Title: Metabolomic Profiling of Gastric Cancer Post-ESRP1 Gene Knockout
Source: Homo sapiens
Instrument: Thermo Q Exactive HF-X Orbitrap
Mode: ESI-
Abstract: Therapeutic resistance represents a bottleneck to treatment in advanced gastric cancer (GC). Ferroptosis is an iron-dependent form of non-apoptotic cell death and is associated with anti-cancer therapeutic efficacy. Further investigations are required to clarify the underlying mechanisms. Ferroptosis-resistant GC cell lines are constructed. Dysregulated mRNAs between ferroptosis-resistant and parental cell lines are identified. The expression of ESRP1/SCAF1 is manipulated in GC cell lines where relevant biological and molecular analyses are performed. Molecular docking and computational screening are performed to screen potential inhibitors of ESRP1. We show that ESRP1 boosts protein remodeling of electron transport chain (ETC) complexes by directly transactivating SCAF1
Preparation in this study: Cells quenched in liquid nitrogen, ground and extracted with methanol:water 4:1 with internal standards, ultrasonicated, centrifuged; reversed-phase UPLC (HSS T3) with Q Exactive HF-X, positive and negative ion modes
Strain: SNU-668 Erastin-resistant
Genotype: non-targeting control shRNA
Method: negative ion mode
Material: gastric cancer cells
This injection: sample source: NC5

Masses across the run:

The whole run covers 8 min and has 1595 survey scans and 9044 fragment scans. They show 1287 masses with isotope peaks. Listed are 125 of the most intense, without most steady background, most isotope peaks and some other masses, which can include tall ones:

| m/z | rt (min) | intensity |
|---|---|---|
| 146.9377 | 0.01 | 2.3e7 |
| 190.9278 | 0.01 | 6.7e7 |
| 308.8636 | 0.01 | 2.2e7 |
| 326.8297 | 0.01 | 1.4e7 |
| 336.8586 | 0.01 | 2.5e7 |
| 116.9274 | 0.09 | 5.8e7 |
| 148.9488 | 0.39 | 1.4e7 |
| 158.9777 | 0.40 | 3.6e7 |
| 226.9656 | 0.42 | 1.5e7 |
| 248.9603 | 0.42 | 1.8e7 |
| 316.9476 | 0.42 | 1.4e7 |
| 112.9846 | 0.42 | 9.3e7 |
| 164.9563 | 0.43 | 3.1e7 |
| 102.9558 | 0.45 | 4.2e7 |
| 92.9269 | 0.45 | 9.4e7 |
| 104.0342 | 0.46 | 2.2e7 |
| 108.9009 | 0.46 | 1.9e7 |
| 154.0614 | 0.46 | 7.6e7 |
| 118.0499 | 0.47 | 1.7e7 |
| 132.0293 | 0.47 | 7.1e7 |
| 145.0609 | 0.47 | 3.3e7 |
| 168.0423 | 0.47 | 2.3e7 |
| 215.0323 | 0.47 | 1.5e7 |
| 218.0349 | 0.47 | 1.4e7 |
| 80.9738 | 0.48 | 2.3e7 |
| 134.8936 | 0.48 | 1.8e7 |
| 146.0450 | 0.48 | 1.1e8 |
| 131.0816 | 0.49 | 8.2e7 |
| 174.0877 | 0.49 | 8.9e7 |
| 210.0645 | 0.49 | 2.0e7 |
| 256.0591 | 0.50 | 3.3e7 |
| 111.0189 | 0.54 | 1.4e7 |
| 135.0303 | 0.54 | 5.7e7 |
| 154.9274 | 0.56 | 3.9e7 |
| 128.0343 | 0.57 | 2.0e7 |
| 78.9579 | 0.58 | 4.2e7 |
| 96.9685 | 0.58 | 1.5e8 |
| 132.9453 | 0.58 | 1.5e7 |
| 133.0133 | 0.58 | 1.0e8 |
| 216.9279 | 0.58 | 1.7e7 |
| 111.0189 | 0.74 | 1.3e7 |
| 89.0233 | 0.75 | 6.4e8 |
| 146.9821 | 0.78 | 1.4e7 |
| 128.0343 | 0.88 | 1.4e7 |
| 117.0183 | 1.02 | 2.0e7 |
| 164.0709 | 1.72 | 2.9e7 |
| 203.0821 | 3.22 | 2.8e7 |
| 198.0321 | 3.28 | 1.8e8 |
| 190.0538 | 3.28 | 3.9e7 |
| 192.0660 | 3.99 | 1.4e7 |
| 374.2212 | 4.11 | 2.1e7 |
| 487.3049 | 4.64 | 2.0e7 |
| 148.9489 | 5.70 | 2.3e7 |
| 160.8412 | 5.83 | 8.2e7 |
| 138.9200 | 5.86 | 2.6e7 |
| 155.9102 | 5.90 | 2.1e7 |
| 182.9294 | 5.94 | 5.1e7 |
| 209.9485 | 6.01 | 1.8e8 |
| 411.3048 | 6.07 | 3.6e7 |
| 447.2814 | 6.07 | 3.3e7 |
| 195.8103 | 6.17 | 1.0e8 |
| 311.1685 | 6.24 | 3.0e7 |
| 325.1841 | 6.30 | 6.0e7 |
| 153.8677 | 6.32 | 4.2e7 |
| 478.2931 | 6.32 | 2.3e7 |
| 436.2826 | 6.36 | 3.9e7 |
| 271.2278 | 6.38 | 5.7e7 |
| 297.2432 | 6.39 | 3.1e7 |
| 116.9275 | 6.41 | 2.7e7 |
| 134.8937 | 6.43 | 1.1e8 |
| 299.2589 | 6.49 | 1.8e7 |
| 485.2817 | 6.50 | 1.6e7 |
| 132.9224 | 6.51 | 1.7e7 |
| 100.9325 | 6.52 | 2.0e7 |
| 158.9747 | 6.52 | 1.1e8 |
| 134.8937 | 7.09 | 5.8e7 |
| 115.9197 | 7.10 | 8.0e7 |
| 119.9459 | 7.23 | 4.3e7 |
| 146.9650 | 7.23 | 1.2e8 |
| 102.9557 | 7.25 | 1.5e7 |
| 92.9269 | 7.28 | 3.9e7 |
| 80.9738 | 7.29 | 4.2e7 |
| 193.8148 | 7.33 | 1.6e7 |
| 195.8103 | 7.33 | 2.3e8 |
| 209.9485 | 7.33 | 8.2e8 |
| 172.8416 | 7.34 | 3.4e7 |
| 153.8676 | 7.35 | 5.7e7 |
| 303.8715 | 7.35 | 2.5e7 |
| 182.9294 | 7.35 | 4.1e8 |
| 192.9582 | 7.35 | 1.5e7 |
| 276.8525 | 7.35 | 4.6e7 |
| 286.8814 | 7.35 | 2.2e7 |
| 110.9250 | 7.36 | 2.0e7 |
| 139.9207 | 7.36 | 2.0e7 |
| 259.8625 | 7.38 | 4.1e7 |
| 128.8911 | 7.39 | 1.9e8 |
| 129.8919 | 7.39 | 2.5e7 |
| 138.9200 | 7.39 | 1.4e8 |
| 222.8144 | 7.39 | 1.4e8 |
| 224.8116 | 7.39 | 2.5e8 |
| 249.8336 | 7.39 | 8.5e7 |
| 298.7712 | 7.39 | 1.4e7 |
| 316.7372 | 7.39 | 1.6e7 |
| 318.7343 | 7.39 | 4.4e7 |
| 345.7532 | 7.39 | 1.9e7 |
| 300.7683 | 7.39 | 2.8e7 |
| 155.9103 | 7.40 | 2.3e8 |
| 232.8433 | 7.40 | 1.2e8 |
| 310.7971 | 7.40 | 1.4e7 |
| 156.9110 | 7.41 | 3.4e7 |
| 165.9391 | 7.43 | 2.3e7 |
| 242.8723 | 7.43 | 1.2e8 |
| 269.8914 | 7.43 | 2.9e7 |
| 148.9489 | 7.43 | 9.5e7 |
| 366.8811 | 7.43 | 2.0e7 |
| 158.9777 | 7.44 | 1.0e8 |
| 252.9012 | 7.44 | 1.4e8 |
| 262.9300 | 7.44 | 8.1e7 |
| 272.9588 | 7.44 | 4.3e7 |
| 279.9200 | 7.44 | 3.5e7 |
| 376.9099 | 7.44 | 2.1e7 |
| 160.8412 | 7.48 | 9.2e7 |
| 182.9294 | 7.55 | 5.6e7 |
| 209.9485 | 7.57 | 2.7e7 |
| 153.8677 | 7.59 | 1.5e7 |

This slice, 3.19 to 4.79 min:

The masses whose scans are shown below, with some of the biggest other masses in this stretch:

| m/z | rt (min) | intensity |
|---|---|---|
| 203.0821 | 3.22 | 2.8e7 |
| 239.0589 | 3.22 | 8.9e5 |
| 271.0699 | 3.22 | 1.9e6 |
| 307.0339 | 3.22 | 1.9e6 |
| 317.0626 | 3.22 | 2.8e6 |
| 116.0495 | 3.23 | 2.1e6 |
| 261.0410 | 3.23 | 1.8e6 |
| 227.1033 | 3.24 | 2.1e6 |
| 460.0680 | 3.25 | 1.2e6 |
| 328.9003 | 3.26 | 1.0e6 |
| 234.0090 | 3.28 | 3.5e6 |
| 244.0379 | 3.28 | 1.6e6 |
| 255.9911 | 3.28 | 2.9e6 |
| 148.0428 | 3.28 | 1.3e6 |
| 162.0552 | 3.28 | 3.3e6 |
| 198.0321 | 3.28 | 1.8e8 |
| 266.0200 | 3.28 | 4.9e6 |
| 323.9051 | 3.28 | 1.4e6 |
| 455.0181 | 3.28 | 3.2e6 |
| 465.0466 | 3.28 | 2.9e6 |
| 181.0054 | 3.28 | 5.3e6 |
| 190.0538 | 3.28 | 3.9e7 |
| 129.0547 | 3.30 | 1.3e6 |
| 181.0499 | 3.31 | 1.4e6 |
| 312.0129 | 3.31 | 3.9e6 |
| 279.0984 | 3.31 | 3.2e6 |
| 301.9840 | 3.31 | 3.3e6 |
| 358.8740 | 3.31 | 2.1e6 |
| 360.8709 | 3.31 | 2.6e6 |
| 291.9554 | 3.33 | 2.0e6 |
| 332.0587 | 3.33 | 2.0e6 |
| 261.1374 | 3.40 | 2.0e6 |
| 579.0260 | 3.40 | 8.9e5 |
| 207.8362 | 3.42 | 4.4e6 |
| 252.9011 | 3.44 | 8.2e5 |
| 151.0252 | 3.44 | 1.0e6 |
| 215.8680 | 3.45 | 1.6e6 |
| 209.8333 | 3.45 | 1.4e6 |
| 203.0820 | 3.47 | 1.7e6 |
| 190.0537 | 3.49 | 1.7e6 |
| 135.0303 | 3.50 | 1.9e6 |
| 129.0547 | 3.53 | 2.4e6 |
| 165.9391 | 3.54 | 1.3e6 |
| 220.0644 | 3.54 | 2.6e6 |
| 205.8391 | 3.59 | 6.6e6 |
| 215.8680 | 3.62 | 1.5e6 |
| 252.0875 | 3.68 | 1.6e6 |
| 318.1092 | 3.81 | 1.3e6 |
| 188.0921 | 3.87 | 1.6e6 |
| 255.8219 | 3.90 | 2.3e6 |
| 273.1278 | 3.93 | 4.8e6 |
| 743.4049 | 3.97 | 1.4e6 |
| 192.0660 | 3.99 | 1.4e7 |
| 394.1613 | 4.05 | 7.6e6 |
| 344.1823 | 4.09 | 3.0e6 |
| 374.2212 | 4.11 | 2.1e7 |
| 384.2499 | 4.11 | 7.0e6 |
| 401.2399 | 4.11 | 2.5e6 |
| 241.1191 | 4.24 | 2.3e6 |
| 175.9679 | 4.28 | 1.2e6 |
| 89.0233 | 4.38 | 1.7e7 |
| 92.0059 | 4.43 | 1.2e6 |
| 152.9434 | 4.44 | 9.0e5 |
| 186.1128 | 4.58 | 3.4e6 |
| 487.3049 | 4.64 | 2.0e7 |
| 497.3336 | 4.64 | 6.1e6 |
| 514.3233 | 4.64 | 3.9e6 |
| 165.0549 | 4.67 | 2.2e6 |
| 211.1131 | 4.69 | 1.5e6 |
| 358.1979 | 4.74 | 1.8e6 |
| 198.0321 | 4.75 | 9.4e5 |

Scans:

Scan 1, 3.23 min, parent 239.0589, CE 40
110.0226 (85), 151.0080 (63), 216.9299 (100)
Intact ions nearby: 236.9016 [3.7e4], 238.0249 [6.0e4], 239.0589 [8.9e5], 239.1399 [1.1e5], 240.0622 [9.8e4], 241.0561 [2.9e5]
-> The ion is C11H12ClN2O2-. Another ion of the same compound would help confirm this. Much of the strong signal is not assigned to this ion.

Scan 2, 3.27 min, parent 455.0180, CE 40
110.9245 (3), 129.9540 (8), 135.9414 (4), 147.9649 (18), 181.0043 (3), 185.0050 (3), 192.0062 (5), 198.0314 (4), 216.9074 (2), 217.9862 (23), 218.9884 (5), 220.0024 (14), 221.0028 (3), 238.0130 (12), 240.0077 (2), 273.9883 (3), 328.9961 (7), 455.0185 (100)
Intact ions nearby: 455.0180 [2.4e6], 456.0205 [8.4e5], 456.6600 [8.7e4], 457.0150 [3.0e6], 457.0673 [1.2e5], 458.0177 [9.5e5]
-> Unassigned.

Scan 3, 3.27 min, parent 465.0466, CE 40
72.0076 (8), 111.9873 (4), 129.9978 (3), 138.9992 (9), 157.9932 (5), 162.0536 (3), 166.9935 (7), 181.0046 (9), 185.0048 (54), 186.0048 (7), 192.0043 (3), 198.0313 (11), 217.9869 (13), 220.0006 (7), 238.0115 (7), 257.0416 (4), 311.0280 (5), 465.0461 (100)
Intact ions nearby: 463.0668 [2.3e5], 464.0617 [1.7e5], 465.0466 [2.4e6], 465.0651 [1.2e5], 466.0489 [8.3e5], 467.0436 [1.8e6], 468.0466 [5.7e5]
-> Tentative formulas, best first: C19H12F3N4O5S-, score 0.11.

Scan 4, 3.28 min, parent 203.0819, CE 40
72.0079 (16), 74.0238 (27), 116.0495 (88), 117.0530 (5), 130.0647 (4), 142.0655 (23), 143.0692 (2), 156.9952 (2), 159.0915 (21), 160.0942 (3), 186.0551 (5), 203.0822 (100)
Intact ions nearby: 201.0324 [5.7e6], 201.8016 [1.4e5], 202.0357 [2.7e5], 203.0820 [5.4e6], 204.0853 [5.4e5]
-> Appears at about the same time as scan 1, and together they fit one molecule, C11H12N2O2, as [M+Cl]- there and [M-H]- here. Neutral formula C11H12N2O2 ([M-H]-); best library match Tryptophan, SMILES NC(Cc1c[nH]c2ccccc12)C(=O)O. Class: Indoles and derivatives.
Peak formulas, by exact mass:
  72.0079 = C2H2NO2-
  74.0238 = C2H4NO2- glycinate
  116.0495 = C8H6N- (piece *c1c[nH]c2ccccc12)
  130.0647 = C9H8N- (piece *Cc1c[nH]c2ccccc12)
  142.0655 = C10H8N- loss of CH3NO2
  159.0915 = C10H11N2- loss of CO2
  186.0551 = C11H8NO2- loss of NH3
  203.0822 = C11H11N2O2- (precursor)

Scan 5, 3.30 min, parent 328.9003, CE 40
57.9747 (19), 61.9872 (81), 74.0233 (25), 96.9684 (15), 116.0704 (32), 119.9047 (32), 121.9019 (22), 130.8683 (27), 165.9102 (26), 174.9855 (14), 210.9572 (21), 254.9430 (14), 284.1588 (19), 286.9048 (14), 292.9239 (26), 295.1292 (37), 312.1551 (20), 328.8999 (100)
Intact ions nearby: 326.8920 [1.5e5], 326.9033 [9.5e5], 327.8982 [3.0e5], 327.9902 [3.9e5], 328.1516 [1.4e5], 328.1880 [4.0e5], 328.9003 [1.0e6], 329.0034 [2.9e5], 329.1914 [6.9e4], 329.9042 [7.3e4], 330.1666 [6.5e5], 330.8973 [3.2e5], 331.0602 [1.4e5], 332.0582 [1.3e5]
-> Reads as inorganic or metal-containing ion. Estimated probability 0.80.

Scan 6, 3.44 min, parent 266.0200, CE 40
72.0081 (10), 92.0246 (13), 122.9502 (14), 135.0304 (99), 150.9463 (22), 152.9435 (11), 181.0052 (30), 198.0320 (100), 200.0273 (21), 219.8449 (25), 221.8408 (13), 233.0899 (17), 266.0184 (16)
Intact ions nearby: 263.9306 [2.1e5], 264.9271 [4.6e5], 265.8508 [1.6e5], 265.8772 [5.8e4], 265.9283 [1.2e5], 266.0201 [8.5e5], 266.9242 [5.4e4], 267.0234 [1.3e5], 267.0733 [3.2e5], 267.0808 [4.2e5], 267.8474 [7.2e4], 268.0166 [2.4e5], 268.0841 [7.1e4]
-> Best ion formula, uncertain: C10H10ClNNaO4-. Another ion of the same compound would help confirm this.

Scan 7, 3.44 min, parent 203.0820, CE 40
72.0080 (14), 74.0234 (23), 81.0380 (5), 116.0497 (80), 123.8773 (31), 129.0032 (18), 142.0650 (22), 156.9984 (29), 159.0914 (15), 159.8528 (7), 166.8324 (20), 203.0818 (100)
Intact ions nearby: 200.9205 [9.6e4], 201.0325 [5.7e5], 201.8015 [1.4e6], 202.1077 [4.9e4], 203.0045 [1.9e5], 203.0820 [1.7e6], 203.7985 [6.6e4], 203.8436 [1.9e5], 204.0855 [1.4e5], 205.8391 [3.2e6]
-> [M-H]- of C11H12N2O2, probably Tryptophan, NC(Cc1c[nH]c2ccccc12)C(=O)O. Estimated probability 0.77. Class: Indoles and derivatives. A better scan would help confirm this.
Structure candidates for C11H12N2O2 [M-H]-, most likely first:
  Tryptophan, NC(Cc1c[nH]c2ccccc12)C(=O)O (0.77)
  not listed (0.23)
Peak formulas, by exact mass:
  72.0080 = C2H2NO2-
  74.0234 = C2H4NO2- glycinate
  116.0497 = C8H6N- (piece *c1c[nH]c2ccccc12)
  142.0650 = C10H8N- loss of CH3NO2
  159.0914 = C10H11N2- loss of CO2
  203.0818 = C11H11N2O2- (precursor)

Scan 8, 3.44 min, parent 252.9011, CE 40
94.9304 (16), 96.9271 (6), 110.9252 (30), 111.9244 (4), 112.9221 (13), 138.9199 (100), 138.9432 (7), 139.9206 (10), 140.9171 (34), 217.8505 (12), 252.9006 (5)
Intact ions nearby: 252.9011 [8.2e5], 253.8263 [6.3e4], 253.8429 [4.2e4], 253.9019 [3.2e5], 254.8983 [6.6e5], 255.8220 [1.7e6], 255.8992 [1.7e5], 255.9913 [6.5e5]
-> Reads as inorganic or metal-containing ion. Estimated probability 0.80.

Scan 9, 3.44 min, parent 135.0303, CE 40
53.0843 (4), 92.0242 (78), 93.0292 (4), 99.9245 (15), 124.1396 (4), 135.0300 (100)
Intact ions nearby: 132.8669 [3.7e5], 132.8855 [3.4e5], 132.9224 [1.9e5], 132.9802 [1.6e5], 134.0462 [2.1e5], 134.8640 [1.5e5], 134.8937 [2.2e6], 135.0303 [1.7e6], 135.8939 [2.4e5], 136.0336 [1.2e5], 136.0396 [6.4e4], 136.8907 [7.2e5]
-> The ion is C4H7O5-. May be an in-source fragment. The spectrum may be mixed.

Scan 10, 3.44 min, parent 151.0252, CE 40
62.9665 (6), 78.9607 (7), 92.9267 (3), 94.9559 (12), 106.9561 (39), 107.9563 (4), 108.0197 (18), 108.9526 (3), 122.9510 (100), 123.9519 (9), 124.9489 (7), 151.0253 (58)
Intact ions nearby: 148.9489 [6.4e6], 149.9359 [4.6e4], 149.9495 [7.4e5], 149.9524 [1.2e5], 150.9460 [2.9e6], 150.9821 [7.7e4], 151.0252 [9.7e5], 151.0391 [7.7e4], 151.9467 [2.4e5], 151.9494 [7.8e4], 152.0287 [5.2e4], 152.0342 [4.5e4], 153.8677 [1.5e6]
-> Reads as inorganic or metal-containing ion. Estimated probability 0.80. The spectrum may be mixed.

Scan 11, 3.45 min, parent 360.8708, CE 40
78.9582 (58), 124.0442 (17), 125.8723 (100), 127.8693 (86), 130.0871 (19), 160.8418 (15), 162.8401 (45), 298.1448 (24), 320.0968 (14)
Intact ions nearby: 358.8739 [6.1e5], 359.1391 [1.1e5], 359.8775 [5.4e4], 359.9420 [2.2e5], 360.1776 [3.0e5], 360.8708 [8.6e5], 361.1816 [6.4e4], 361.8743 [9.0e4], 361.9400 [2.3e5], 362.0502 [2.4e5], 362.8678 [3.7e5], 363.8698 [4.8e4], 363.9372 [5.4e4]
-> Reads as inorganic or metal-containing ion. Estimated probability 0.80.

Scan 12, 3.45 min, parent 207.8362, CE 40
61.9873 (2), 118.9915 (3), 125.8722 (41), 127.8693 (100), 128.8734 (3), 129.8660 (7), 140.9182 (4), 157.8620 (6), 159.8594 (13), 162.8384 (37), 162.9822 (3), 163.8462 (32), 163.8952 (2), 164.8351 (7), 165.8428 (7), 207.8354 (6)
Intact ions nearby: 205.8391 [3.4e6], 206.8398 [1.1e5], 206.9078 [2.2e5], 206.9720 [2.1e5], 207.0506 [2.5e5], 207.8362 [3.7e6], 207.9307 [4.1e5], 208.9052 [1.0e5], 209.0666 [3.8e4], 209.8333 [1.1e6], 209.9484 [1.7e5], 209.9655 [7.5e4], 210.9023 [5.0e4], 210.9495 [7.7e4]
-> Reads as inorganic or metal-containing ion. Estimated probability 0.80.

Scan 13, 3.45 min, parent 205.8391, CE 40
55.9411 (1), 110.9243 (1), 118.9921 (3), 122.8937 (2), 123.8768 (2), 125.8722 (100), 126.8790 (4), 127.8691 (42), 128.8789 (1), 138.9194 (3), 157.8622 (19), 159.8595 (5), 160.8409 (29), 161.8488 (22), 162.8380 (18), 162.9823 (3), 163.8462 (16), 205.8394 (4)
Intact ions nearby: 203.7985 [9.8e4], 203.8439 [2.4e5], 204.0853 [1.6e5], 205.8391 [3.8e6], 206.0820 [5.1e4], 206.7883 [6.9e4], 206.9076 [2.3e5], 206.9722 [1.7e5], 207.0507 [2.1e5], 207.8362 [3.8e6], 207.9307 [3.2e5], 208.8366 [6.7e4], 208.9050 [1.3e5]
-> Reads as inorganic or metal-containing ion. Estimated probability 0.80.

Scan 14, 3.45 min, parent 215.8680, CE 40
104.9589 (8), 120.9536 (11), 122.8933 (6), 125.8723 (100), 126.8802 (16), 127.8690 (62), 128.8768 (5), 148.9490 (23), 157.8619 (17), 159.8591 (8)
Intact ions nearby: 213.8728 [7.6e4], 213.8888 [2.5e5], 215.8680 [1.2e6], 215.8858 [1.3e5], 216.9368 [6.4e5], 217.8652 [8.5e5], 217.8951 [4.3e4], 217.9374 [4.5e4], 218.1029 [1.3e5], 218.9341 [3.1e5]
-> Reads as inorganic or metal-containing ion. Estimated probability 0.80.

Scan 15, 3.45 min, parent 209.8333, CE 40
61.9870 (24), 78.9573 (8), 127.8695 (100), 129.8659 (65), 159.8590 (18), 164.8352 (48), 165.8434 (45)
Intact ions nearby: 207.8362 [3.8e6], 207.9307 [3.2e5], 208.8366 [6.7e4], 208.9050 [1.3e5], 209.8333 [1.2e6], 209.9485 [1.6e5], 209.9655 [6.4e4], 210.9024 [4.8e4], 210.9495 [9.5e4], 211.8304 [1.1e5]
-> Reads as inorganic or metal-containing ion. Estimated probability 0.80.

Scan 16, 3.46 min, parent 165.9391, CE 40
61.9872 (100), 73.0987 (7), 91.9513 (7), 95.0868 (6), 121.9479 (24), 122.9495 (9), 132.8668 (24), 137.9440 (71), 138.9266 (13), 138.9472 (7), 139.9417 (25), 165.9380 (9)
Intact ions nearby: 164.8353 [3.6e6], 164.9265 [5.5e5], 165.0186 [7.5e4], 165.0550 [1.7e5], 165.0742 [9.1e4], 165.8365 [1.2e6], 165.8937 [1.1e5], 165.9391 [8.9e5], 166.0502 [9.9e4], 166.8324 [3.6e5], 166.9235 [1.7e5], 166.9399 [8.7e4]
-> Reads as inorganic or metal-containing ion. Estimated probability 0.80. The spectrum may be mixed.

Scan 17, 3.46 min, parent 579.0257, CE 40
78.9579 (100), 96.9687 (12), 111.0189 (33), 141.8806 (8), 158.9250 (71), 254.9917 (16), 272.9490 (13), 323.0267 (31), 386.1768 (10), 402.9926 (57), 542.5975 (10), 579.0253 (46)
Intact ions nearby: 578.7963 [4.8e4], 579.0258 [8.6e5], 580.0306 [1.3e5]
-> [M-H]- of C15H22N2O18P2; probably Uridine 5'-diphosphoglucuronic acid, O=C(O)C1OC(OP(=O)(O)OP(=O)(O)OCC2OC(n3ccc(=O)[nH]c3=O)C(O)C2O)C(O)C(O)C1O or a near isomer. Estimated probability 0.89. Class: Pyrimidine nucleotides.
Peak formulas, by exact mass:
  78.9579 = O3P-
  96.9687 = H2O4P-
  111.0189 = C4H3N2O2-
  323.0267 = C9H12N2O9P-
  402.9926 = C9H13N2O12P2-
  579.0253 = C15H21N2O18P2- (precursor)

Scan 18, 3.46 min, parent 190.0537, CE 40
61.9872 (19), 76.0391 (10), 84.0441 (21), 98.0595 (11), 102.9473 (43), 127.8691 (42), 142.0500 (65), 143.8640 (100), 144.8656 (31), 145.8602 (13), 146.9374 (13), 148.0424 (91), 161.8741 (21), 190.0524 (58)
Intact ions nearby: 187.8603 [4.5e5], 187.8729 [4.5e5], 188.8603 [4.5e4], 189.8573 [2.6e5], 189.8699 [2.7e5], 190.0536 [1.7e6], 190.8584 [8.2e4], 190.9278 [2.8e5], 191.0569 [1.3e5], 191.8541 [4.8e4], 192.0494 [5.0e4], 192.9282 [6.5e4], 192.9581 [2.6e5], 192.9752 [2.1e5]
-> The ion is C7H12NO3S-.

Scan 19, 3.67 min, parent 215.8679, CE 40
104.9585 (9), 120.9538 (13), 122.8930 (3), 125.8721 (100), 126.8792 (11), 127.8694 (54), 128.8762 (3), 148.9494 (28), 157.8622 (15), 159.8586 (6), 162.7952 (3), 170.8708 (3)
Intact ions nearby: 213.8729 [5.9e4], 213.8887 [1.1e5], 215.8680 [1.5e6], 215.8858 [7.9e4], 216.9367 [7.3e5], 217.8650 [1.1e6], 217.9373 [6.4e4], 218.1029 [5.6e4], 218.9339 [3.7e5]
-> Reads as inorganic or metal-containing ion. Estimated probability 0.80.

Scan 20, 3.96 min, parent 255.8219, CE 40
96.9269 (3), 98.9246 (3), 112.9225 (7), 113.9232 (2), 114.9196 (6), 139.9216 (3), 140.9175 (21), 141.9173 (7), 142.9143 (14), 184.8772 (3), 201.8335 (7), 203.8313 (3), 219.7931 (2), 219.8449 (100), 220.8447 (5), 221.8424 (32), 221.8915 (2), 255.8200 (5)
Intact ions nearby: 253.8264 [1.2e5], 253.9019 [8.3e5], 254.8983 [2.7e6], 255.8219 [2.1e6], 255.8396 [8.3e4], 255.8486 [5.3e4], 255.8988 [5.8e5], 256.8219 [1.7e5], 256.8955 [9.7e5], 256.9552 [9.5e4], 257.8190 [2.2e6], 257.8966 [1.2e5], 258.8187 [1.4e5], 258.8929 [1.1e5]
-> Reads as inorganic or metal-containing ion. Estimated probability 0.80.

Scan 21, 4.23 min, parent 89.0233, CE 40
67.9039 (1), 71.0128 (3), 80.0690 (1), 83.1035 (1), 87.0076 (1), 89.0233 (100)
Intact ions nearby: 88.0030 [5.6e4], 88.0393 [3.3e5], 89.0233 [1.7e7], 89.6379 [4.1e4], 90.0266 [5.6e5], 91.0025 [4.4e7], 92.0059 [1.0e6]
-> Mass differences fit H2O to 71.0128.

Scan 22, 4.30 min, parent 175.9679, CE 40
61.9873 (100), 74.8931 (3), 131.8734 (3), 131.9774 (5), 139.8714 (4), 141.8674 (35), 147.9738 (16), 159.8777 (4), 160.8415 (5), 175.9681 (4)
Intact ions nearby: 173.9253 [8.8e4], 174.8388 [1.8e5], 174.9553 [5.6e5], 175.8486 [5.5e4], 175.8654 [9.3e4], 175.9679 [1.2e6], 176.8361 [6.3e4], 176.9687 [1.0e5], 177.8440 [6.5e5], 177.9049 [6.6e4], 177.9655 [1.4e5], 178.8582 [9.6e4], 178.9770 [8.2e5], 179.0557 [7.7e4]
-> Reads as inorganic or metal-containing ion. Estimated probability 0.80.

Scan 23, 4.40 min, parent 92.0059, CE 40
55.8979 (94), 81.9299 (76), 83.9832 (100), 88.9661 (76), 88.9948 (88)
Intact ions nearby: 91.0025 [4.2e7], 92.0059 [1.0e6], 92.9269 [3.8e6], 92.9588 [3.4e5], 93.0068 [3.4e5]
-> Reads as inorganic or metal-containing ion. Estimated probability 0.65.

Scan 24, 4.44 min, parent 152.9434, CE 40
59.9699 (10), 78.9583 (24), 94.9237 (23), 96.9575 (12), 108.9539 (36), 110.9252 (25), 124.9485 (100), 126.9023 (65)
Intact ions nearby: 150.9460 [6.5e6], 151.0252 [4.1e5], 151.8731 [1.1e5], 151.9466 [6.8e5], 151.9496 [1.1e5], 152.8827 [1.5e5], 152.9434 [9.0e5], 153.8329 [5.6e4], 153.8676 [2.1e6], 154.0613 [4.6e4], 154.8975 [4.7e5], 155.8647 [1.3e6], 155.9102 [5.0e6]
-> Reads as inorganic or metal-containing ion. Estimated probability 0.80.

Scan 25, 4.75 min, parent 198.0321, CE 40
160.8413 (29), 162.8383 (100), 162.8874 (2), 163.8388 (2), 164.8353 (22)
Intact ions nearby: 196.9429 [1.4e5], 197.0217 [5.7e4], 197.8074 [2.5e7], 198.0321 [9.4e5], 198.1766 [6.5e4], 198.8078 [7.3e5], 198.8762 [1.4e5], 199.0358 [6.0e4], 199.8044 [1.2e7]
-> Reads as inorganic or metal-containing ion. Estimated probability 0.80. The spectrum may be mixed.

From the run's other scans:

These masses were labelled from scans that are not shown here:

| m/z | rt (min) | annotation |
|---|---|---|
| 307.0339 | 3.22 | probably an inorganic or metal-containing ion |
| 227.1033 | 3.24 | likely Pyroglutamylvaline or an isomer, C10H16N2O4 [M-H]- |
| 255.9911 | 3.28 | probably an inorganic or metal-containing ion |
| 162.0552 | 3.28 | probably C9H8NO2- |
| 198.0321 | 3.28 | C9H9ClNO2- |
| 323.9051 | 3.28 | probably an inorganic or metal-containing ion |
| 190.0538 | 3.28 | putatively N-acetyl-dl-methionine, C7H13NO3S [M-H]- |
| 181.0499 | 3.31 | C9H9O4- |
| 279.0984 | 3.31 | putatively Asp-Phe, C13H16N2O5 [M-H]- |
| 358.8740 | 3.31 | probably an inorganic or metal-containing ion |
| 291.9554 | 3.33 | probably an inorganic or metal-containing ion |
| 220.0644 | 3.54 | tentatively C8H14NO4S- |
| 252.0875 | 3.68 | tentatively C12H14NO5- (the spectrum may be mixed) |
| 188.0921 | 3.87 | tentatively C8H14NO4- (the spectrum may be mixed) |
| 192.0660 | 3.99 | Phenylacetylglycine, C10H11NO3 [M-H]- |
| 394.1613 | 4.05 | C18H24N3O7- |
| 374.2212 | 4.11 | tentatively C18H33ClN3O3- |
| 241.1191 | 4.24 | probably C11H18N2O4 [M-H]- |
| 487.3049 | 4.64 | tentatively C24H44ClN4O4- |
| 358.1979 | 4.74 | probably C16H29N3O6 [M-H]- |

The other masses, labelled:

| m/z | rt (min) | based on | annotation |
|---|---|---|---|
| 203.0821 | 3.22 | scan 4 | putatively Tryptophan, C11H12N2O2 [M-H]- |
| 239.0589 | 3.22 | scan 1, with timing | probably [M+Cl]- of the molecule that gives 203.0821 (putatively Tryptophan) |
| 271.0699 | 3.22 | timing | probably [M-H+HCOONa]- of the molecule that gives 203.0821 (putatively Tryptophan) |
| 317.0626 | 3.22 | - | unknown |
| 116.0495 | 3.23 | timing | probably an in-source fragment of the molecule that gives 203.0821 (putatively Tryptophan) |
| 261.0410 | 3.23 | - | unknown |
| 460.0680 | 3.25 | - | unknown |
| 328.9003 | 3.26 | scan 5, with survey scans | probably an isotope peak of 326.9032 |
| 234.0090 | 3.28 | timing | probably [M+Cl]- of the molecule that gives 198.0321 (C9H10ClNO2) |
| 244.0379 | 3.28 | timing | probably [M+HCOO]- of the molecule that gives 198.0321 (C9H10ClNO2) |
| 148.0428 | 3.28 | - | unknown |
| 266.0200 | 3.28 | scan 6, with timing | probably [M-H+HCOONa]- of the molecule that gives 198.0321 (C9H10ClNO2) |
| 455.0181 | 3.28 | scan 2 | unknown |
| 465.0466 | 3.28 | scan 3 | unknown |
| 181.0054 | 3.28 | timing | probably an in-source fragment of the molecule that gives 266.0200 (tentatively C10H10ClNNaO4-) |
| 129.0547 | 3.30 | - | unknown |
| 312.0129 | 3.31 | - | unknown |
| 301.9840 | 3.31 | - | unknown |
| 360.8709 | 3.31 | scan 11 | probably an inorganic or metal-containing ion |
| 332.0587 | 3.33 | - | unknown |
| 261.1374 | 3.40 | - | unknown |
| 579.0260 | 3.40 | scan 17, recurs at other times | likely Uridine 5'-diphosphoglucuronic acid or an isomer, C15H22N2O18P2 [M-H]- (perhaps background, or a peak's tail) |
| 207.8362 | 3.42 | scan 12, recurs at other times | probably an inorganic or metal-containing ion (perhaps background, or a peak's tail) |
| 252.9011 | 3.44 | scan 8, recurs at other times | probably an inorganic or metal-containing ion (perhaps background, or a peak's tail) |
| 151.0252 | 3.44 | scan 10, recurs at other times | probably an inorganic or metal-containing ion (perhaps background, or a peak's tail) |
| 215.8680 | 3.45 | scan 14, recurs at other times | probably an inorganic or metal-containing ion (perhaps background, or a peak's tail) |
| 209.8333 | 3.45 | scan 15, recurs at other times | probably an inorganic or metal-containing ion (perhaps background, or a peak's tail) |
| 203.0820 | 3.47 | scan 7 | likely Tryptophan, C11H12N2O2 [M-H]- |
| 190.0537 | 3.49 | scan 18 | probably C7H12NO3S- |
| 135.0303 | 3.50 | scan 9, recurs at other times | probably C4H7O5- (the spectrum may be mixed) (perhaps background, or a peak's tail) |
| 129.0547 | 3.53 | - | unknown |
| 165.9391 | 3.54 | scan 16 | probably an inorganic or metal-containing ion |
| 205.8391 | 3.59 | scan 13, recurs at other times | probably an inorganic or metal-containing ion (perhaps background, or a peak's tail) |
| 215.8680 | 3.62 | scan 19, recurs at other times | probably an inorganic or metal-containing ion (perhaps background, or a peak's tail) |
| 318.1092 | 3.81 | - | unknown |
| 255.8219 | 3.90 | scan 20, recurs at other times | probably an inorganic or metal-containing ion (perhaps background, or a peak's tail) |
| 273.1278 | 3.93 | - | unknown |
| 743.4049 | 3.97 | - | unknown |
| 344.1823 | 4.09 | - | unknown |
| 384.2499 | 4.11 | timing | probably [M+HCOO]- of the molecule that gives 374.2212 (tentatively C18H33N3O3) |
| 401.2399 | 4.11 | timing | probably [M+NO3]- of the molecule that gives 374.2212 (tentatively C18H33N3O3) |
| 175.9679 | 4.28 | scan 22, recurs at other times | probably an inorganic or metal-containing ion (perhaps background, or a peak's tail) |
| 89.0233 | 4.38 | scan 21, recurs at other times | unknown (perhaps background, or a peak's tail) |
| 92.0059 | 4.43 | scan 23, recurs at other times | probably an inorganic or metal-containing ion (perhaps background, or a peak's tail) |
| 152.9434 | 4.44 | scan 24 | probably an inorganic or metal-containing ion |
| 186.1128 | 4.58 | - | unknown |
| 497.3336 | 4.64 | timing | probably [M+HCOO]- of the molecule that gives 487.3049 (tentatively C24H44N4O4) |
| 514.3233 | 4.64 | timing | probably [M+NO3]- of the molecule that gives 487.3049 (tentatively C24H44N4O4) |
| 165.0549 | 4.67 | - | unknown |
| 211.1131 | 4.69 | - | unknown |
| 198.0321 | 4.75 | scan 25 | probably an inorganic or metal-containing ion |

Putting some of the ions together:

- At 3.22 min, 4 masses probably come from one molecule, putatively Tryptophan (C11H12N2O2): 203.0821 [M-H]-, 239.0589 [M+Cl]-, 271.0699 [M-H+HCOONa]- and 116.0495 fragment.
- At 3.28 min, 4 masses probably come from one molecule, C9H10ClNO2: 198.0321 [M-H]-, 244.0379 [M+HCOO]-, 234.0090 [M+Cl]- and 266.0200 [M-H+HCOONa]-.
- At 4.11 min, 3 masses probably come from one molecule, C18H33N3O3: 374.2212 [M+Cl]-, 384.2499 [M+HCOO]- and 401.2399 [M+NO3]-.
- At 4.64 min, 3 masses probably come from one molecule, C24H44N4O4: 487.3049 [M+Cl]-, 497.3336 [M+HCOO]- and 514.3233 [M+NO3]-.